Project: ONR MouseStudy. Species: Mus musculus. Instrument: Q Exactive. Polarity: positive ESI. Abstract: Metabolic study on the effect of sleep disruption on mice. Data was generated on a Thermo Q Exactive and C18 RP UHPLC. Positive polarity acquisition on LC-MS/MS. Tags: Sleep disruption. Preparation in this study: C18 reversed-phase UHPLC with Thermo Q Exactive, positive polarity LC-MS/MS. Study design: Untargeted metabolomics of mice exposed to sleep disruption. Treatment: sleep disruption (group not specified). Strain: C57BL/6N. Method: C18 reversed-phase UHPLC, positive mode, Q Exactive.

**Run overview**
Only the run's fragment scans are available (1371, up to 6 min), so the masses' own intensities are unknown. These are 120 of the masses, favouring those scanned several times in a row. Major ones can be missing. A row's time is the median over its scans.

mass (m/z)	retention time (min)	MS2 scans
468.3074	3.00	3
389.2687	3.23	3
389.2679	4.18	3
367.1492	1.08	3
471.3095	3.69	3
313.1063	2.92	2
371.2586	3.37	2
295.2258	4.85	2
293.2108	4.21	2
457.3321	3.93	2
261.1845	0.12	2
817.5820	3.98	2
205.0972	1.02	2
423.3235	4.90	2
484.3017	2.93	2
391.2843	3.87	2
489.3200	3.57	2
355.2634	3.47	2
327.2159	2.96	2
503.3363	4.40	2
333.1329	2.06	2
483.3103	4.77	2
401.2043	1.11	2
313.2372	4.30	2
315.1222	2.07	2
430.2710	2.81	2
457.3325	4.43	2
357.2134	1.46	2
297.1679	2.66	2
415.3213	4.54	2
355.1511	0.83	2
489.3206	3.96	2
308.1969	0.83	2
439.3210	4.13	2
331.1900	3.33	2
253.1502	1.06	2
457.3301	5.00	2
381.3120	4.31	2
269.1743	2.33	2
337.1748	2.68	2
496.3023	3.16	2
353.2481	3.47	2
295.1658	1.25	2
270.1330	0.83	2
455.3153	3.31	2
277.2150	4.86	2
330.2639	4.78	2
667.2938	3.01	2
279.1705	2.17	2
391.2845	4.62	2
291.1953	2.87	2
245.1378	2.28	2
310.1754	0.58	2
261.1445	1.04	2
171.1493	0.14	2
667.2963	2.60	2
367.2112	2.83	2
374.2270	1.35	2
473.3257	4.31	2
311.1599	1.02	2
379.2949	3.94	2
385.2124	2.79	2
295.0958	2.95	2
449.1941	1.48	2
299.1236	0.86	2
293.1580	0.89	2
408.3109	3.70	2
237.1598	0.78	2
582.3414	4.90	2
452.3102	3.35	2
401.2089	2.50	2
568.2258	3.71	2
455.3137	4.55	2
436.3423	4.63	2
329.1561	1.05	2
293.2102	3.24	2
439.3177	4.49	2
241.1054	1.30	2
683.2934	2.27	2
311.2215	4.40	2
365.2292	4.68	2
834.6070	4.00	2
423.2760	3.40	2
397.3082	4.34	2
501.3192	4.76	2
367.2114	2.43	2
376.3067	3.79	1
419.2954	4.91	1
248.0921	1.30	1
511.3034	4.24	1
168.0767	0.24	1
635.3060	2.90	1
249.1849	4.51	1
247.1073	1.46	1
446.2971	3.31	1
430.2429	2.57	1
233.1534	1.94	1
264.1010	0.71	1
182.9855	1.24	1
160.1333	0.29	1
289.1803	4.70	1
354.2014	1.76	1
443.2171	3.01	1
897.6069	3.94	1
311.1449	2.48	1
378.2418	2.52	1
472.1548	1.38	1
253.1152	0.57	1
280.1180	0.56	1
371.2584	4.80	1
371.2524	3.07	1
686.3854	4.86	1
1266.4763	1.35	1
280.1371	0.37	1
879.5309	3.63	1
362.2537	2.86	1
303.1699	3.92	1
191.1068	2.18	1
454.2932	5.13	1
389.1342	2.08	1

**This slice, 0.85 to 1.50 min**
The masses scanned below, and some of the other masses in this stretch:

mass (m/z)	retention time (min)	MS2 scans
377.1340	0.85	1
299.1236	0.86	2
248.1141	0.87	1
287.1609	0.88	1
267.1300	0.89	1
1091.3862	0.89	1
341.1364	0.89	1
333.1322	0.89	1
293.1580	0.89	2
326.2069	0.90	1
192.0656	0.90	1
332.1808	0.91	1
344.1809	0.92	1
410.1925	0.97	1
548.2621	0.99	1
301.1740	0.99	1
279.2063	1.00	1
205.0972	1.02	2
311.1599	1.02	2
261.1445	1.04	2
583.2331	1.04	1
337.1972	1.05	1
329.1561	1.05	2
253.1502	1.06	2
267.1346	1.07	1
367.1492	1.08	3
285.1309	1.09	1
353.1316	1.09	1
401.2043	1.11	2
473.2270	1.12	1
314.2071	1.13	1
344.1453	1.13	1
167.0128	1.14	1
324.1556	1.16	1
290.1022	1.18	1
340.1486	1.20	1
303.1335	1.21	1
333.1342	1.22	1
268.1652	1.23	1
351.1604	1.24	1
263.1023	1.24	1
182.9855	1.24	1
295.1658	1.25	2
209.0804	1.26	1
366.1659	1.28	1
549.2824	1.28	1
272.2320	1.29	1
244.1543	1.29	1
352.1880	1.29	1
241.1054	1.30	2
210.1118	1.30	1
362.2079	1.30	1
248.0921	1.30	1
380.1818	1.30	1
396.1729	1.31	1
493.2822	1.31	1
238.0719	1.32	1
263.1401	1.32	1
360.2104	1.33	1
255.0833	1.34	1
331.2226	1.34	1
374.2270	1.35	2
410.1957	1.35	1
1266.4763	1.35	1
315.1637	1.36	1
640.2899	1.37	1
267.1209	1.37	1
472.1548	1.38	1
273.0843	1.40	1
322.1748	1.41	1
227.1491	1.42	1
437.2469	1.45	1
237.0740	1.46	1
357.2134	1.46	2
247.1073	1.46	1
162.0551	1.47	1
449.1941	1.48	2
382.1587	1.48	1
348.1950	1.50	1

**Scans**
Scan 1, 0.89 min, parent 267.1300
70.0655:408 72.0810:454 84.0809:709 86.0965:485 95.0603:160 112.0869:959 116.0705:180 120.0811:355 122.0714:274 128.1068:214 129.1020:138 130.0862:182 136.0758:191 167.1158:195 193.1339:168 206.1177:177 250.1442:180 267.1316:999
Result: Ion C11H20N2NaO4+, likely [M+Na]+ of C11H20N2O4; structure open. This ion alone may not settle the call. Confidence 0.78.
Assigned peaks:
  70.0655 C4H8N+
  72.0810 C4H10N+
  84.0809 C5H10N+
  86.0965 C5H12N+
  95.0603 C5H7N2+
  116.0705 C5H10NO2+
  120.0811 C8H10N+
  128.1068 C7H14NO+
  129.1020 C6H13N2O+
  130.0862 C6H12NO2+
  136.0758 C8H10NO+
  167.1158 C7H16N2NaO+
  193.1339 C11H17N2O+
  267.1316 precursor

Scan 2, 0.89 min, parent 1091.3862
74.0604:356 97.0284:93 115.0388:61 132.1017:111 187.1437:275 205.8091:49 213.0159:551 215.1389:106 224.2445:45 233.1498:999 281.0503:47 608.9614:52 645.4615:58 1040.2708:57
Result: Fragments with one fitting formula: 115.0388 C5H7O3+, 74.0604 C3H8NO+. Formula: undetermined. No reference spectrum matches.

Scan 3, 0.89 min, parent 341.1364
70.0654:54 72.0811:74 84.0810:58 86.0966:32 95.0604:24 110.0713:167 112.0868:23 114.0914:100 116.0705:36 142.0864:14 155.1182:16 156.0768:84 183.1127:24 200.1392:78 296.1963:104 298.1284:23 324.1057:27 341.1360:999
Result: Fragments with one fitting formula: 155.1182 C8H15N2O+, 142.0864 C7H12NO2+, 116.0705 C5H10NO2+, 112.0868 C5H10N3+, 95.0604 C5H7N2+, 86.0966 C5H12N+, 84.0810 C5H10N+, 72.0811 C4H10N+, 70.0654 C4H8N+. Commonly read as 86.0966 (leucine or isoleucine immonium), 84.0810 (lysine or pipecolate immonium), 70.0654 (proline immonium), though other structures fit. Formula: undetermined. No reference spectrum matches.

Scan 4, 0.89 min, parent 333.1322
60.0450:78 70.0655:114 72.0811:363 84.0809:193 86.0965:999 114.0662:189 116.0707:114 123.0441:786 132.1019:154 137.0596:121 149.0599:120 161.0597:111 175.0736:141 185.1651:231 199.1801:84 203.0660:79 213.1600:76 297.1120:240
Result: Losses from the precursor: 2 H2O to 297.1120. Fragments with one fitting formula: 116.0707 C5H10NO2+, 114.0662 C4H8N3O+, 86.0965 C5H12N+, 84.0809 C5H10N+, 72.0811 C4H10N+, 70.0655 C4H8N+, 60.0450 C2H6NO+. Commonly read as 86.0965 (leucine or isoleucine immonium), 84.0809 (lysine or pipecolate immonium), though other structures fit. Formula: undetermined. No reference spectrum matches.

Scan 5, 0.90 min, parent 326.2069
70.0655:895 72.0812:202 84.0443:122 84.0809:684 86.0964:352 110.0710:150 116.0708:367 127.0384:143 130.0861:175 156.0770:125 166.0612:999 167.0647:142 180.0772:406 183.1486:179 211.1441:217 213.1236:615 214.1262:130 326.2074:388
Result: Ion C16H28N3O4+, likely [M+H]+ of C16H27N3O4; structure open. Confidence 0.98. Class: Polypeptides.
Assigned peaks:
  70.0655 C4H8N+
  72.0812 C4H10N+
  84.0443 C4H6NO+
  84.0809 C5H10N+
  86.0964 C5H12N+
  110.0710 C5H8N3+
  116.0708 C5H10NO2+
  127.0384 C6H7O3+
  130.0861 C6H12NO2+
  156.0770 C6H10N3O2+
  166.0612 C7H8N3O2+
  180.0772 C8H10N3O2+
  183.1486 C10H19N2O+
  211.1441 C11H19N2O2+
  213.1236 C10H17N2O3+
  326.2074 precursor
Possible structures for C16H27N3O4 [M+H]+ (probability):
  Ile-Pro-Pro, CCC(C)C(N)C(=O)N1CCCC1C(=O)N1CCCC1C(=O)O, p=0.16
  Leu-Pro-Pro, CC(C)CC(N)C(=O)N1CCCC1C(=O)N1CCCC1C(=O)O, p=0.14
  something else, p=0.70

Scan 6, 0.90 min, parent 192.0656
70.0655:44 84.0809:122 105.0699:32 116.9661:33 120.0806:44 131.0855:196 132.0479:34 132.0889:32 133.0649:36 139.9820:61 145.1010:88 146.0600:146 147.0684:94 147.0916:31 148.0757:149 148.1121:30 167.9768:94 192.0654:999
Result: Ion C10H10NO3+, likely [M+H]+ of C10H9NO3; structure open.

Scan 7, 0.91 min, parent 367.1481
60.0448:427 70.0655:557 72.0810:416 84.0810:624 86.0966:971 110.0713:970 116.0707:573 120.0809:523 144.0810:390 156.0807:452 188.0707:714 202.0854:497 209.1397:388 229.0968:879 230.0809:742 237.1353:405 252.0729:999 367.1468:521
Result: Fragments with one fitting formula: 156.0807 C11H10N+, 144.0810 C10H10N+, 120.0809 C8H10N+, 116.0707 C5H10NO2+, 86.0966 C5H12N+, 84.0810 C5H10N+, 72.0810 C4H10N+, 70.0655 C4H8N+, 60.0448 C2H6NO+. Commonly read as 120.0809 (phenylalanine immonium), 84.0810 (lysine or pipecolate immonium), 70.0655 (proline immonium), though other structures fit. Formula: undetermined. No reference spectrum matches.

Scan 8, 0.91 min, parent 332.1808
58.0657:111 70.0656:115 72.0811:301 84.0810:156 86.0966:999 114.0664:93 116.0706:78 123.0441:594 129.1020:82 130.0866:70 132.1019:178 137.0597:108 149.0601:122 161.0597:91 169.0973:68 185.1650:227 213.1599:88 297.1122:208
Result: Ion C14H26N3O6+, likely [M+H]+ of C14H25N3O6; structure open. A better scan would help confirm this. Confidence 0.85.
Assigned peaks:
  58.0657 C3H8N+
  70.0656 C4H8N+
  72.0811 C4H10N+
  84.0810 C5H10N+
  86.0966 C5H12N+
  114.0664 C4H8N3O+
  116.0706 C5H10NO2+
  123.0441 C7H7O2+
  129.1020 C6H13N2O+
  130.0866 C6H12NO2+
  132.1019 C6H14NO2+
  137.0597 C8H9O2+
  149.0601 C9H9O2+
  161.0597 C10H9O2+
  169.0973 C8H13N2O2+
  185.1650 C10H21N2O+
  213.1599 C11H21N2O2+

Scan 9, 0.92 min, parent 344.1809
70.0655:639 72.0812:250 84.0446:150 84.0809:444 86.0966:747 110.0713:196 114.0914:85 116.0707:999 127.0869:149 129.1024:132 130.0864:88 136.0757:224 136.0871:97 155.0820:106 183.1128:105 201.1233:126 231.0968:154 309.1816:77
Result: Ion C15H26N3O6+, likely [M+H]+ of C15H25N3O6; structure open. Confidence 0.94. Class: Carboxylic acids and derivatives.
Assigned peaks:
  70.0655 C4H8N+
  72.0812 C4H10N+
  84.0446 C4H6NO+
  84.0809 C5H10N+
  86.0966 C5H12N+
  110.0713 C5H8N3+
  114.0914 C6H12NO+
  116.0707 C5H10NO2+
  127.0869 C6H11N2O+
  129.1024 C6H13N2O+
  130.0864 C6H12NO2+
  136.0757 C8H10NO+
  136.0871 C7H10N3+
  155.0820 C7H11N2O2+
  183.1128 C9H15N2O2+
  201.1233 C9H17N2O3+
  231.0968 C9H15N2O5+
Possible structures for C15H25N3O6 [M+H]+ (probability):
  Asp-Ile-Pro, CCC(C)C(NC(=O)C(N)CC(=O)O)C(=O)N1CCCC1C(=O)O, p=0.06
  Asp-Leu-Pro, CC(C)CC(NC(=O)C(N)CC(=O)O)C(=O)N1CCCC1C(=O)O, p=0.04
  something else, p=0.90

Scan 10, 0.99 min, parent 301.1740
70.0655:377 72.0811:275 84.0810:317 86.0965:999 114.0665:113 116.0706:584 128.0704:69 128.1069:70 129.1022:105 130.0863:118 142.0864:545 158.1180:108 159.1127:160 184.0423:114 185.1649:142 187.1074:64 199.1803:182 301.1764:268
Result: Ion C14H25N2O5+, likely [M+H]+ of C14H24N2O5; structure open. Confidence 0.72.
Assigned peaks:
  70.0655 C4H8N+
  72.0811 C4H10N+
  84.0810 C5H10N+
  86.0965 C5H12N+
  116.0706 C5H10NO2+
  128.0704 C6H10NO2+
  128.1069 C7H14NO+
  129.1022 C6H13N2O+
  130.0863 C6H12NO2+
  142.0864 C7H12NO2+
  158.1180 C8H16NO2+
  159.1127 C7H15N2O2+
  185.1649 C10H21N2O+
  187.1074 C8H15N2O3+
  199.1803 C11H23N2O+
  301.1764 precursor

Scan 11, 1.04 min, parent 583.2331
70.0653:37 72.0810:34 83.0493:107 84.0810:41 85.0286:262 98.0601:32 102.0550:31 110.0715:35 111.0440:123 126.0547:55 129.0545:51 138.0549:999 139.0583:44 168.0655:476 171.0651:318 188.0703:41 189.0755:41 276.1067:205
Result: Composition C23H39N2O15+; not identified further. Confidence 0.96.
Assigned peaks:
  83.0493 C5H7O+
  84.0810 C5H10N+
  85.0286 C4H5O2+
  111.0440 C6H7O2+
  126.0547 C6H8NO2+
  129.0545 C6H9O3+
  138.0549 C7H8NO2+
  168.0655 C8H10NO3+
  171.0651 C8H11O4+
  188.0703 C11H10NO2+
  189.0755 C8H13O5+
  276.1067 C11H18NO7+

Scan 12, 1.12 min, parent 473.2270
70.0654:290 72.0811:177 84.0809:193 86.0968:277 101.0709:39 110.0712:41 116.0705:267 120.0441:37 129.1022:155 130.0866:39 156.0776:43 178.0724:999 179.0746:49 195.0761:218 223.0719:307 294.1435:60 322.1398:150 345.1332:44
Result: Fragments with one fitting formula: 116.0705 C5H10NO2+, 86.0968 C5H12N+, 84.0809 C5H10N+, 72.0811 C4H10N+, 70.0654 C4H8N+. Commonly read as 84.0809 (lysine or pipecolate immonium), 70.0654 (proline immonium), though other structures fit. Formula: undetermined. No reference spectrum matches.

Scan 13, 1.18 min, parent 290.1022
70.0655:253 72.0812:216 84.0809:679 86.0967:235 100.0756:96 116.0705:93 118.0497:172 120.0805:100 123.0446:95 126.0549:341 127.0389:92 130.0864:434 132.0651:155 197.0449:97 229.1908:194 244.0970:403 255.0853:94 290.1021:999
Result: Composition C15H16NO5+; not identified further. Confidence 0.97.
Assigned peaks:
  70.0655 C4H8N+
  72.0812 C4H10N+
  84.0809 C5H10N+
  100.0756 C5H10NO+
  116.0705 C5H10NO2+
  118.0497 C4H8NO3+
  120.0805 C8H10N+
  123.0446 C7H7O2+
  126.0549 C6H8NO2+
  127.0389 C6H7O3+
  132.0651 C5H10NO3+
  197.0449 C9H9O5+
  244.0970 C14H14NO3+
  290.1021 precursor

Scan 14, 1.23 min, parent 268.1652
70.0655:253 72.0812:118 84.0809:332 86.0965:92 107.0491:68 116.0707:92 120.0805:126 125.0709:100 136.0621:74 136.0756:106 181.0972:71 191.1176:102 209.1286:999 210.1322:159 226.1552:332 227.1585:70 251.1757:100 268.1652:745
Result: Best ion formula, uncertain: C13H22N3O3+. Confidence 0.74.
Assigned peaks:
  70.0655 C4H8N+
  72.0812 C4H10N+
  84.0809 C5H10N+
  86.0965 C5H12N+
  107.0491 C7H7O+
  116.0707 C5H10NO2+
  120.0805 C8H10N+
  125.0709 C6H9N2O+
  136.0756 C8H10NO+
  181.0972 C9H13N2O2+
  191.1176 C11H15N2O+
  209.1286 C11H17N2O2+
  226.1552 C11H20N3O2+
  268.1652 precursor

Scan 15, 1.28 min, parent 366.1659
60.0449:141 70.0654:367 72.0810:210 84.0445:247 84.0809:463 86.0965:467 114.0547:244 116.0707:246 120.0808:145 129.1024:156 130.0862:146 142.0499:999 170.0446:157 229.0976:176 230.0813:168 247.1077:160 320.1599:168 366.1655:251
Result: Best ion formula, uncertain: C17H24N3O6+. Confidence 0.57.
Assigned peaks:
  60.0449 C2H6NO+
  70.0654 C4H8N+
  72.0810 C4H10N+
  84.0445 C4H6NO+
  84.0809 C5H10N+
  86.0965 C5H12N+
  114.0547 C5H8NO2+
  116.0707 C5H10NO2+
  120.0808 C8H10N+
  129.1024 C6H13N2O+
  130.0862 C6H12NO2+
  142.0499 C6H8NO3+
  170.0446 C7H8NO4+
  229.0976 C13H13N2O2+
  230.0813 C13H12NO3+
  247.1077 C13H15N2O3+
  320.1599 C16H22N3O4+
  366.1655 precursor

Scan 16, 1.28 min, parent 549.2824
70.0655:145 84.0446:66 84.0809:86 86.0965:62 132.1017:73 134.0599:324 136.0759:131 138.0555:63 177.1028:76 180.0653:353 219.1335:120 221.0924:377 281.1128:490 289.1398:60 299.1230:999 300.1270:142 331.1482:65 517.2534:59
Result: Fragments with one fitting formula: 138.0555 C7H8NO2+, 136.0759 C8H10NO+, 86.0965 C5H12N+, 84.0809 C5H10N+, 84.0446 C4H6NO+, 70.0655 C4H8N+. Formula candidates: C28H41N2O9+, score 0.08. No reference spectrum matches.

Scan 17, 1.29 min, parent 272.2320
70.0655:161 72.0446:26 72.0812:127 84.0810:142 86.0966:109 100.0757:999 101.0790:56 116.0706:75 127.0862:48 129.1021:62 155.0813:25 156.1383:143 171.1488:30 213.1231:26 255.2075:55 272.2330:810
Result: Ion C14H30N3O2+, likely [M+H]+ of C14H29N3O2; structure open. Confidence 0.90.
Assigned peaks:
  70.0655 C4H8N+
  72.0812 C4H10N+
  84.0810 C5H10N+
  86.0966 C5H12N+
  100.0757 C5H10NO+
  116.0706 C5H10NO2+
  127.0862 C6H11N2O+
  129.1021 C6H13N2O+
  156.1383 C9H18NO+
  255.2075 C14H27N2O2+
  272.2330 precursor

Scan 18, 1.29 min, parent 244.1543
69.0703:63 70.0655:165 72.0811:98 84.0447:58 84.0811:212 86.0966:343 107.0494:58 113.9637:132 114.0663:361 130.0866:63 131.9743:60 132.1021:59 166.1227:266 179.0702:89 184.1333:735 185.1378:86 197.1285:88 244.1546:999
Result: Best ion formula, uncertain: C12H22NO4+. Confidence 0.69.
Assigned peaks:
  69.0703 C5H9+
  70.0655 C4H8N+
  72.0811 C4H10N+
  84.0447 C4H6NO+
  84.0811 C5H10N+
  86.0966 C5H12N+
  107.0494 C7H7O+
  130.0866 C6H12NO2+
  132.1021 C6H14NO2+
  166.1227 C10H16NO+
  184.1333 C10H18NO2+
  244.1546 precursor

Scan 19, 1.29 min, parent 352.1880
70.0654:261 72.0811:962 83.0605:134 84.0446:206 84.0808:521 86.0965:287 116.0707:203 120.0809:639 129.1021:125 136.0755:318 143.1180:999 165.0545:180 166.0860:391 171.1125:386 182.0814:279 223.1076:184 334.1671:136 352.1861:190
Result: Ion C17H26N3O5+, likely [M+H]+ of C17H25N3O5; structure open. Confidence 0.71.
Assigned peaks:
  70.0654 C4H8N+
  72.0811 C4H10N+
  83.0605 C4H7N2+
  84.0446 C4H6NO+
  84.0808 C5H10N+
  86.0965 C5H12N+
  116.0707 C5H10NO2+
  120.0809 C8H10N+
  129.1021 C6H13N2O+
  136.0755 C8H10NO+
  143.1180 C7H15N2O+
  165.0545 C9H9O3+
  166.0860 C9H12NO2+
  171.1125 C8H15N2O2+
  182.0814 C9H12NO3+
  223.1076 C11H15N2O3+
  352.1861 precursor

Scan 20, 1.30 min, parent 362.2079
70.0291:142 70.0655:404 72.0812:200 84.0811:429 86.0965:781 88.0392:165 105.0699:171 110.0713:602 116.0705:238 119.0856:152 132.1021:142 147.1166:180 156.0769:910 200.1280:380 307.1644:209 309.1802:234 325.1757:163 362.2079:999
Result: Best ion formula, uncertain: C19H28N3O4+. Confidence 0.68.
Assigned peaks:
  70.0291 C3H4NO+
  70.0655 C4H8N+
  72.0812 C4H10N+
  84.0811 C5H10N+
  86.0965 C5H12N+
  88.0392 C3H6NO2+
  105.0699 C8H9+
  110.0713 C5H8N3+
  116.0705 C5H10NO2+
  119.0856 C9H11+
  132.1021 C6H14NO2+
  147.1166 C11H15+
  156.0769 C6H10N3O2+
  200.1280 C10H18NO3+
  307.1644 C16H23N2O4+
  309.1802 C16H25N2O4+
  362.2079 precursor

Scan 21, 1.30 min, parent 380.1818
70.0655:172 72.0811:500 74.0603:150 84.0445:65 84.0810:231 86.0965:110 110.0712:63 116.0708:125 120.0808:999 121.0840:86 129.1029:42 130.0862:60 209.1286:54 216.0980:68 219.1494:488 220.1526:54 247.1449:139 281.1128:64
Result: Tentatively Val-Phe-Asp, CC(C)C(N)C(=O)NC(Cc1ccccc1)C(=O)NC(CC(=O)O)C(=O)O or a related isomer (C18H25N3O6, [M+H]+). Confidence 0.61. Class: Polypeptides.
Assigned peaks:
  70.0655 C4H8N+
  72.0811 C4H10N+
  74.0603 C3H8NO+
  84.0445 C4H6NO+
  84.0810 C5H10N+
  86.0965 C5H12N+
  110.0712 C5H8N3+
  116.0708 C5H10NO2+
  120.0808 C8H10N+
  129.1029 C6H13N2O+
  130.0862 C6H12NO2+
  209.1286 C11H17N2O2+
  216.0980 C8H14N3O4+
  219.1494 C13H19N2O+
  247.1449 C14H19N2O2+
  281.1128 C13H17N2O5+

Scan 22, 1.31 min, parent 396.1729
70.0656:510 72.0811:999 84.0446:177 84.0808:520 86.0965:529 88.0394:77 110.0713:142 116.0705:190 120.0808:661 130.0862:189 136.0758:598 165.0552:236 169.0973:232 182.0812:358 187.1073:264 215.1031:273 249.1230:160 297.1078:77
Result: Best ion formula, uncertain: C16H27N3NaO7+. This ion alone may not settle the call. Confidence 0.57.
Assigned peaks:
  70.0656 C4H8N+
  72.0811 C4H10N+
  84.0446 C4H6NO+
  84.0808 C5H10N+
  86.0965 C5H12N+
  88.0394 C3H6NO2+
  110.0713 C5H8N3+
  116.0705 C5H10NO2+
  120.0808 C8H10N+
  130.0862 C6H12NO2+
  136.0758 C8H10NO+
  165.0552 C9H9O3+
  169.0973 C8H13N2O2+
  182.0812 C9H12NO3+
  187.1073 C8H15N2O3+
  249.1230 C13H17N2O3+
  297.1078 C13H17N2O6+

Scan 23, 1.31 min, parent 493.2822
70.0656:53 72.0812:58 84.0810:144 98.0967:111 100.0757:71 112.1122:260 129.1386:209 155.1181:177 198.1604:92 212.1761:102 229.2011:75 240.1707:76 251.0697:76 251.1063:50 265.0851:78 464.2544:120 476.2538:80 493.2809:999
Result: Tentatively O=C1CC2NCCCNCCCCN(CCCN1)C(=O)C1c3c(cccc32)OC1c1ccc(O)cc1 or a related isomer (C28H36N4O4, [M+H]+). Confidence 0.51.
Assigned peaks:
  70.0656 C4H8N+
  72.0812 C4H10N+
  84.0810 C5H10N+
  98.0967 C6H12N+
  100.0757 C5H10NO+
  112.1122 C7H14N+
  129.1386 C7H17N2+
  155.1181 C8H15N2O+
  198.1604 C10H20N3O+
  212.1761 C11H22N3O+
  229.2011 C11H25N4O+
  240.1707 C12H22N3O2+
  251.0697 C16H11O3+
  251.1063 C17H15O2+
  265.0851 C17H13O3+
  464.2544 C27H34N3O4+
  476.2538 C28H34N3O4+
  493.2809 precursor

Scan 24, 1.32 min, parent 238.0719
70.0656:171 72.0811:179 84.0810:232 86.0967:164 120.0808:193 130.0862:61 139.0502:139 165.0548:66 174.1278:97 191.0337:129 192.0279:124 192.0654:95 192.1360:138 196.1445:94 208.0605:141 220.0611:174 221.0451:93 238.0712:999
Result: Best ion formula, uncertain: C11H12NO5+.

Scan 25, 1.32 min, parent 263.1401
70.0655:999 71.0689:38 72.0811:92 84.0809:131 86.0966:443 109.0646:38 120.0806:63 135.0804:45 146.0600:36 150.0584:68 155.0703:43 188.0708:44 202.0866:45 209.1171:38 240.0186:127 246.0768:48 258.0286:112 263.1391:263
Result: Ion C14H19N2O3+, likely [M+H]+ of C14H18N2O3; structure open. Confidence 0.75.
Assigned peaks:
  70.0655 C4H8N+
  72.0811 C4H10N+
  84.0809 C5H10N+
  86.0966 C5H12N+
  120.0806 C8H10N+
  135.0804 C9H11O+
  155.0703 C8H11O3+
  188.0708 C11H10NO2+
  202.0866 C12H12NO2+
  263.1391 precursor

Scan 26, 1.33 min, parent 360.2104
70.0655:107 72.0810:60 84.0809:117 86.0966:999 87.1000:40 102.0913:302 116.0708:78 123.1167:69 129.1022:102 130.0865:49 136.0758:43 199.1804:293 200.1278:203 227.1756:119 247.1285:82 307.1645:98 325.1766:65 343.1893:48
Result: Tentatively Leu-Ile-Asp, CCC(C)C(NC(=O)C(N)CC(C)C)C(=O)NC(CC(=O)O)C(=O)O or a related isomer (C16H29N3O6, [M+H]+). Confidence 0.51.
Assigned peaks:
  70.0655 C4H8N+
  72.0810 C4H10N+
  84.0809 C5H10N+
  86.0966 C5H12N+
  102.0913 C5H12NO+
  116.0708 C5H10NO2+
  123.1167 C9H15+
  129.1022 C6H13N2O+
  130.0865 C6H12NO2+
  136.0758 C8H10NO+
  199.1804 C11H23N2O+
  200.1278 C10H18NO3+
  227.1756 C12H23N2O2+
  247.1285 C10H19N2O5+
  307.1645 C16H23N2O4+
  325.1766 C16H25N2O5+

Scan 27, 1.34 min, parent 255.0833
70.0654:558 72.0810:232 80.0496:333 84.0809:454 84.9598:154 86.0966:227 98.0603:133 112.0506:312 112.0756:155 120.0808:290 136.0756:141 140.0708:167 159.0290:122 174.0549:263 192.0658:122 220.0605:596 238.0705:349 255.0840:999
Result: Fragments with one fitting formula: 120.0808 C8H10N+. Commonly read as 120.0808 (phenylalanine immonium), though other structures fit. Formula: undetermined. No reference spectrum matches.

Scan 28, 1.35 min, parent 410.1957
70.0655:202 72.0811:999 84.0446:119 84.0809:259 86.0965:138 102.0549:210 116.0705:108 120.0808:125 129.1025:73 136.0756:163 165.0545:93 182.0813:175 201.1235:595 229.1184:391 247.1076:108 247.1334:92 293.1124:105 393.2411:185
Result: Fragments with one fitting formula: 129.1025 C6H13N2O+, 120.0808 C8H10N+, 116.0705 C5H10NO2+, 102.0549 C4H8NO2+, 86.0965 C5H12N+, 84.0809 C5H10N+, 84.0446 C4H6NO+, 72.0811 C4H10N+, 70.0655 C4H8N+. Commonly read as 84.0809 (lysine or pipecolate immonium), 70.0655 (proline immonium), though other structures fit. Formula: undetermined. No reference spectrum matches.

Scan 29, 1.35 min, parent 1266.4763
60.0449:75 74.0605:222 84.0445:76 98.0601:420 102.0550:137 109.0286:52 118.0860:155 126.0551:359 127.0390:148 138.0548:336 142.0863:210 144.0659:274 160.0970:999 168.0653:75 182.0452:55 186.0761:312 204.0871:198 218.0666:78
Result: Fragments with one fitting formula: 160.0970 C7H14NO3+, 144.0659 C6H10NO3+, 126.0551 C6H8NO2+, 118.0860 C5H12NO2+, 109.0286 C6H5O2+, 102.0550 C4H8NO2+, 84.0445 C4H6NO+, 74.0605 C3H8NO+, 60.0449 C2H6NO+. Formula: undetermined. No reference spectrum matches.

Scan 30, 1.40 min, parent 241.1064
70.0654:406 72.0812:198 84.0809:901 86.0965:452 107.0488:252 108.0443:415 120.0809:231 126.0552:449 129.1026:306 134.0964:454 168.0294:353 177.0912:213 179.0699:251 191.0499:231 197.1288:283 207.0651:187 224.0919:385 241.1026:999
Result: Losses from the precursor: CH2O2 + H2O to 177.0912. Fragments with one fitting formula: 134.0964 C9H12N+, 129.1026 C6H13N2O+, 120.0809 C8H10N+, 86.0965 C5H12N+, 84.0809 C5H10N+, 72.0812 C4H10N+, 70.0654 C4H8N+. Commonly read as 120.0809 (phenylalanine immonium), 86.0965 (leucine or isoleucine immonium), 84.0809 (lysine or pipecolate immonium), though other structures fit. Formula: undetermined. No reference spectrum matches.

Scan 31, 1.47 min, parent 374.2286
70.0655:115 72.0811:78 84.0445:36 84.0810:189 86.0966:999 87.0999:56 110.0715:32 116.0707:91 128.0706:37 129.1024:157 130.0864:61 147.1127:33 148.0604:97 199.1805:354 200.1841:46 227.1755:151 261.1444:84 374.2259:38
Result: Tentatively Ile-Ile-Glu, CCC(C)C(N)C(=O)NC(C(=O)NC(CCC(=O)O)C(=O)O)C(C)CC or a related isomer (C17H31N3O6, [M+H]+). Confidence 0.51.
Assigned peaks:
  70.0655 C4H8N+
  72.0811 C4H10N+
  84.0810 C5H10N+
  86.0966 C5H12N+
  116.0707 C5H10NO2+
  129.1024 C6H13N2O+
  130.0864 C6H12NO2+
  148.0604 C5H10NO4+
  199.1805 C11H23N2O+
  227.1755 C12H23N2O2+
  261.1444 C11H21N2O5+
  374.2259 precursor
Possible structures for C17H31N3O6 [M+H]+ (probability):
  Ile-Ile-Glu, CCC(C)C(N)C(=O)NC(C(=O)NC(CCC(=O)O)C(=O)O)C(C)CC, p=0.16
  Leu-Leu-Glu, CC(C)CC(N)C(=O)NC(CC(C)C)C(=O)NC(CCC(=O)O)C(=O)O, p=0.10
  Ile-Leu-Glu, CCC(C)C(N)C(=O)NC(CC(C)C)C(=O)NC(CCC(=O)O)C(=O)O, p=0.07
  Leu-Ile-Glu, CCC(C)C(NC(=O)C(N)CC(C)C)C(=O)NC(CCC(=O)O)C(=O)O, p=0.05
  something else, p=0.62

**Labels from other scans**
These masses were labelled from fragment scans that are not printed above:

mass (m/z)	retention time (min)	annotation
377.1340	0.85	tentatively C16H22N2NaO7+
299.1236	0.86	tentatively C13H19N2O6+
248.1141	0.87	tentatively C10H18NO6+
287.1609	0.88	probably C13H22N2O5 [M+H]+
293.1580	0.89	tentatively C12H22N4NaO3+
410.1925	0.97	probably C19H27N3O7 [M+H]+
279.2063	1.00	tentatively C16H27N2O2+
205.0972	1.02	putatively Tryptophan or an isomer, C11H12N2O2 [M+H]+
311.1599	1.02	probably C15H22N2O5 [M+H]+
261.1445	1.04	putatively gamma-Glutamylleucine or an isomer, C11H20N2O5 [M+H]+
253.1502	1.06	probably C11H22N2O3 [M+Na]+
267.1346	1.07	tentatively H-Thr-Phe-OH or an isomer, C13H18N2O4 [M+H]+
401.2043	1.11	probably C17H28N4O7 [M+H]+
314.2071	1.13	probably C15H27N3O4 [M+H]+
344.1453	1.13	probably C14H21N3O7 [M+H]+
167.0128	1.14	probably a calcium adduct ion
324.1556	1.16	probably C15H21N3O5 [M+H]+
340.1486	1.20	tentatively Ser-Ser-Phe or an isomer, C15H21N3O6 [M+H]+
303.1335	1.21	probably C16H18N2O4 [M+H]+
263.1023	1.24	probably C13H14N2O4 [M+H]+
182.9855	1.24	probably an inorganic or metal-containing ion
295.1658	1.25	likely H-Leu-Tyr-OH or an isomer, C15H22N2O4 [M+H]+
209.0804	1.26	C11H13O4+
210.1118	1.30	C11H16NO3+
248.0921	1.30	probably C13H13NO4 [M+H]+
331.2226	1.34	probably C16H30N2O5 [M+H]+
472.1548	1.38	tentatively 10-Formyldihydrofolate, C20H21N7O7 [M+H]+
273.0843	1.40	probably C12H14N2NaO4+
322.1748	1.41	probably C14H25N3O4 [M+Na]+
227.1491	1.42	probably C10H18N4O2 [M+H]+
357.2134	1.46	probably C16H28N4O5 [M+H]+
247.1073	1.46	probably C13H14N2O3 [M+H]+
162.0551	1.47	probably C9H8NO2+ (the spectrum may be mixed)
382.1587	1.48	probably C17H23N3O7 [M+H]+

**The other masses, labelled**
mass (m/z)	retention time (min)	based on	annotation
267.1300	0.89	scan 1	probably C11H20N2O4 [M+Na]+
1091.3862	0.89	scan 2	unlabelled
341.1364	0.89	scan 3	unlabelled
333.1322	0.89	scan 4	unlabelled
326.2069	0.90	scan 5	probably C16H27N3O4 [M+H]+
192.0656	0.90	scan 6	probably C10H9NO3 [M+H]+
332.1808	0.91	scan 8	probably C14H25N3O6 [M+H]+
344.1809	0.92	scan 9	probably C15H25N3O6 [M+H]+
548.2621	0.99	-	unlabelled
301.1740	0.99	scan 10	probably C14H24N2O5 [M+H]+
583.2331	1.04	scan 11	C23H39N2O15+
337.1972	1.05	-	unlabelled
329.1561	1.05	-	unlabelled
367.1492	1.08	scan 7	unlabelled
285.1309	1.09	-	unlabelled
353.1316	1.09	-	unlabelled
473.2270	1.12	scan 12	unlabelled
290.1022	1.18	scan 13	C15H16NO5+
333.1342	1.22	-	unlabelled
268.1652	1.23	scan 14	tentatively C13H22N3O3+
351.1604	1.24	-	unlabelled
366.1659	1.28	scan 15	tentatively C17H24N3O6+
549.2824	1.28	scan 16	unlabelled
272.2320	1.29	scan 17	probably C14H29N3O2 [M+H]+
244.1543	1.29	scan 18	tentatively C12H22NO4+
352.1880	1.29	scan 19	probably C17H25N3O5 [M+H]+
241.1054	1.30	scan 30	unlabelled
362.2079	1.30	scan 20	tentatively C19H28N3O4+
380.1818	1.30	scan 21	tentatively Val-Phe-Asp or an isomer, C18H25N3O6 [M+H]+
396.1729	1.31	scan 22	tentatively C16H27N3NaO7+
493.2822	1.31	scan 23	tentatively O=C1CC2NCCCNCCCCN(CCCN1)C(=O)C1c3c(cccc32)OC1c1ccc(O)cc1 or an isomer, C28H36N4O4 [M+H]+
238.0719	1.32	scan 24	tentatively C11H12NO5+
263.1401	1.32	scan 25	probably C14H18N2O3 [M+H]+
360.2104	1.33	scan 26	tentatively Leu-Ile-Asp or an isomer, C16H29N3O6 [M+H]+
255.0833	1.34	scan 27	unlabelled
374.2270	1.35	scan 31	tentatively Ile-Ile-Glu or an isomer, C17H31N3O6 [M+H]+
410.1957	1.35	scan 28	unlabelled
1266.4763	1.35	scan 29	unlabelled
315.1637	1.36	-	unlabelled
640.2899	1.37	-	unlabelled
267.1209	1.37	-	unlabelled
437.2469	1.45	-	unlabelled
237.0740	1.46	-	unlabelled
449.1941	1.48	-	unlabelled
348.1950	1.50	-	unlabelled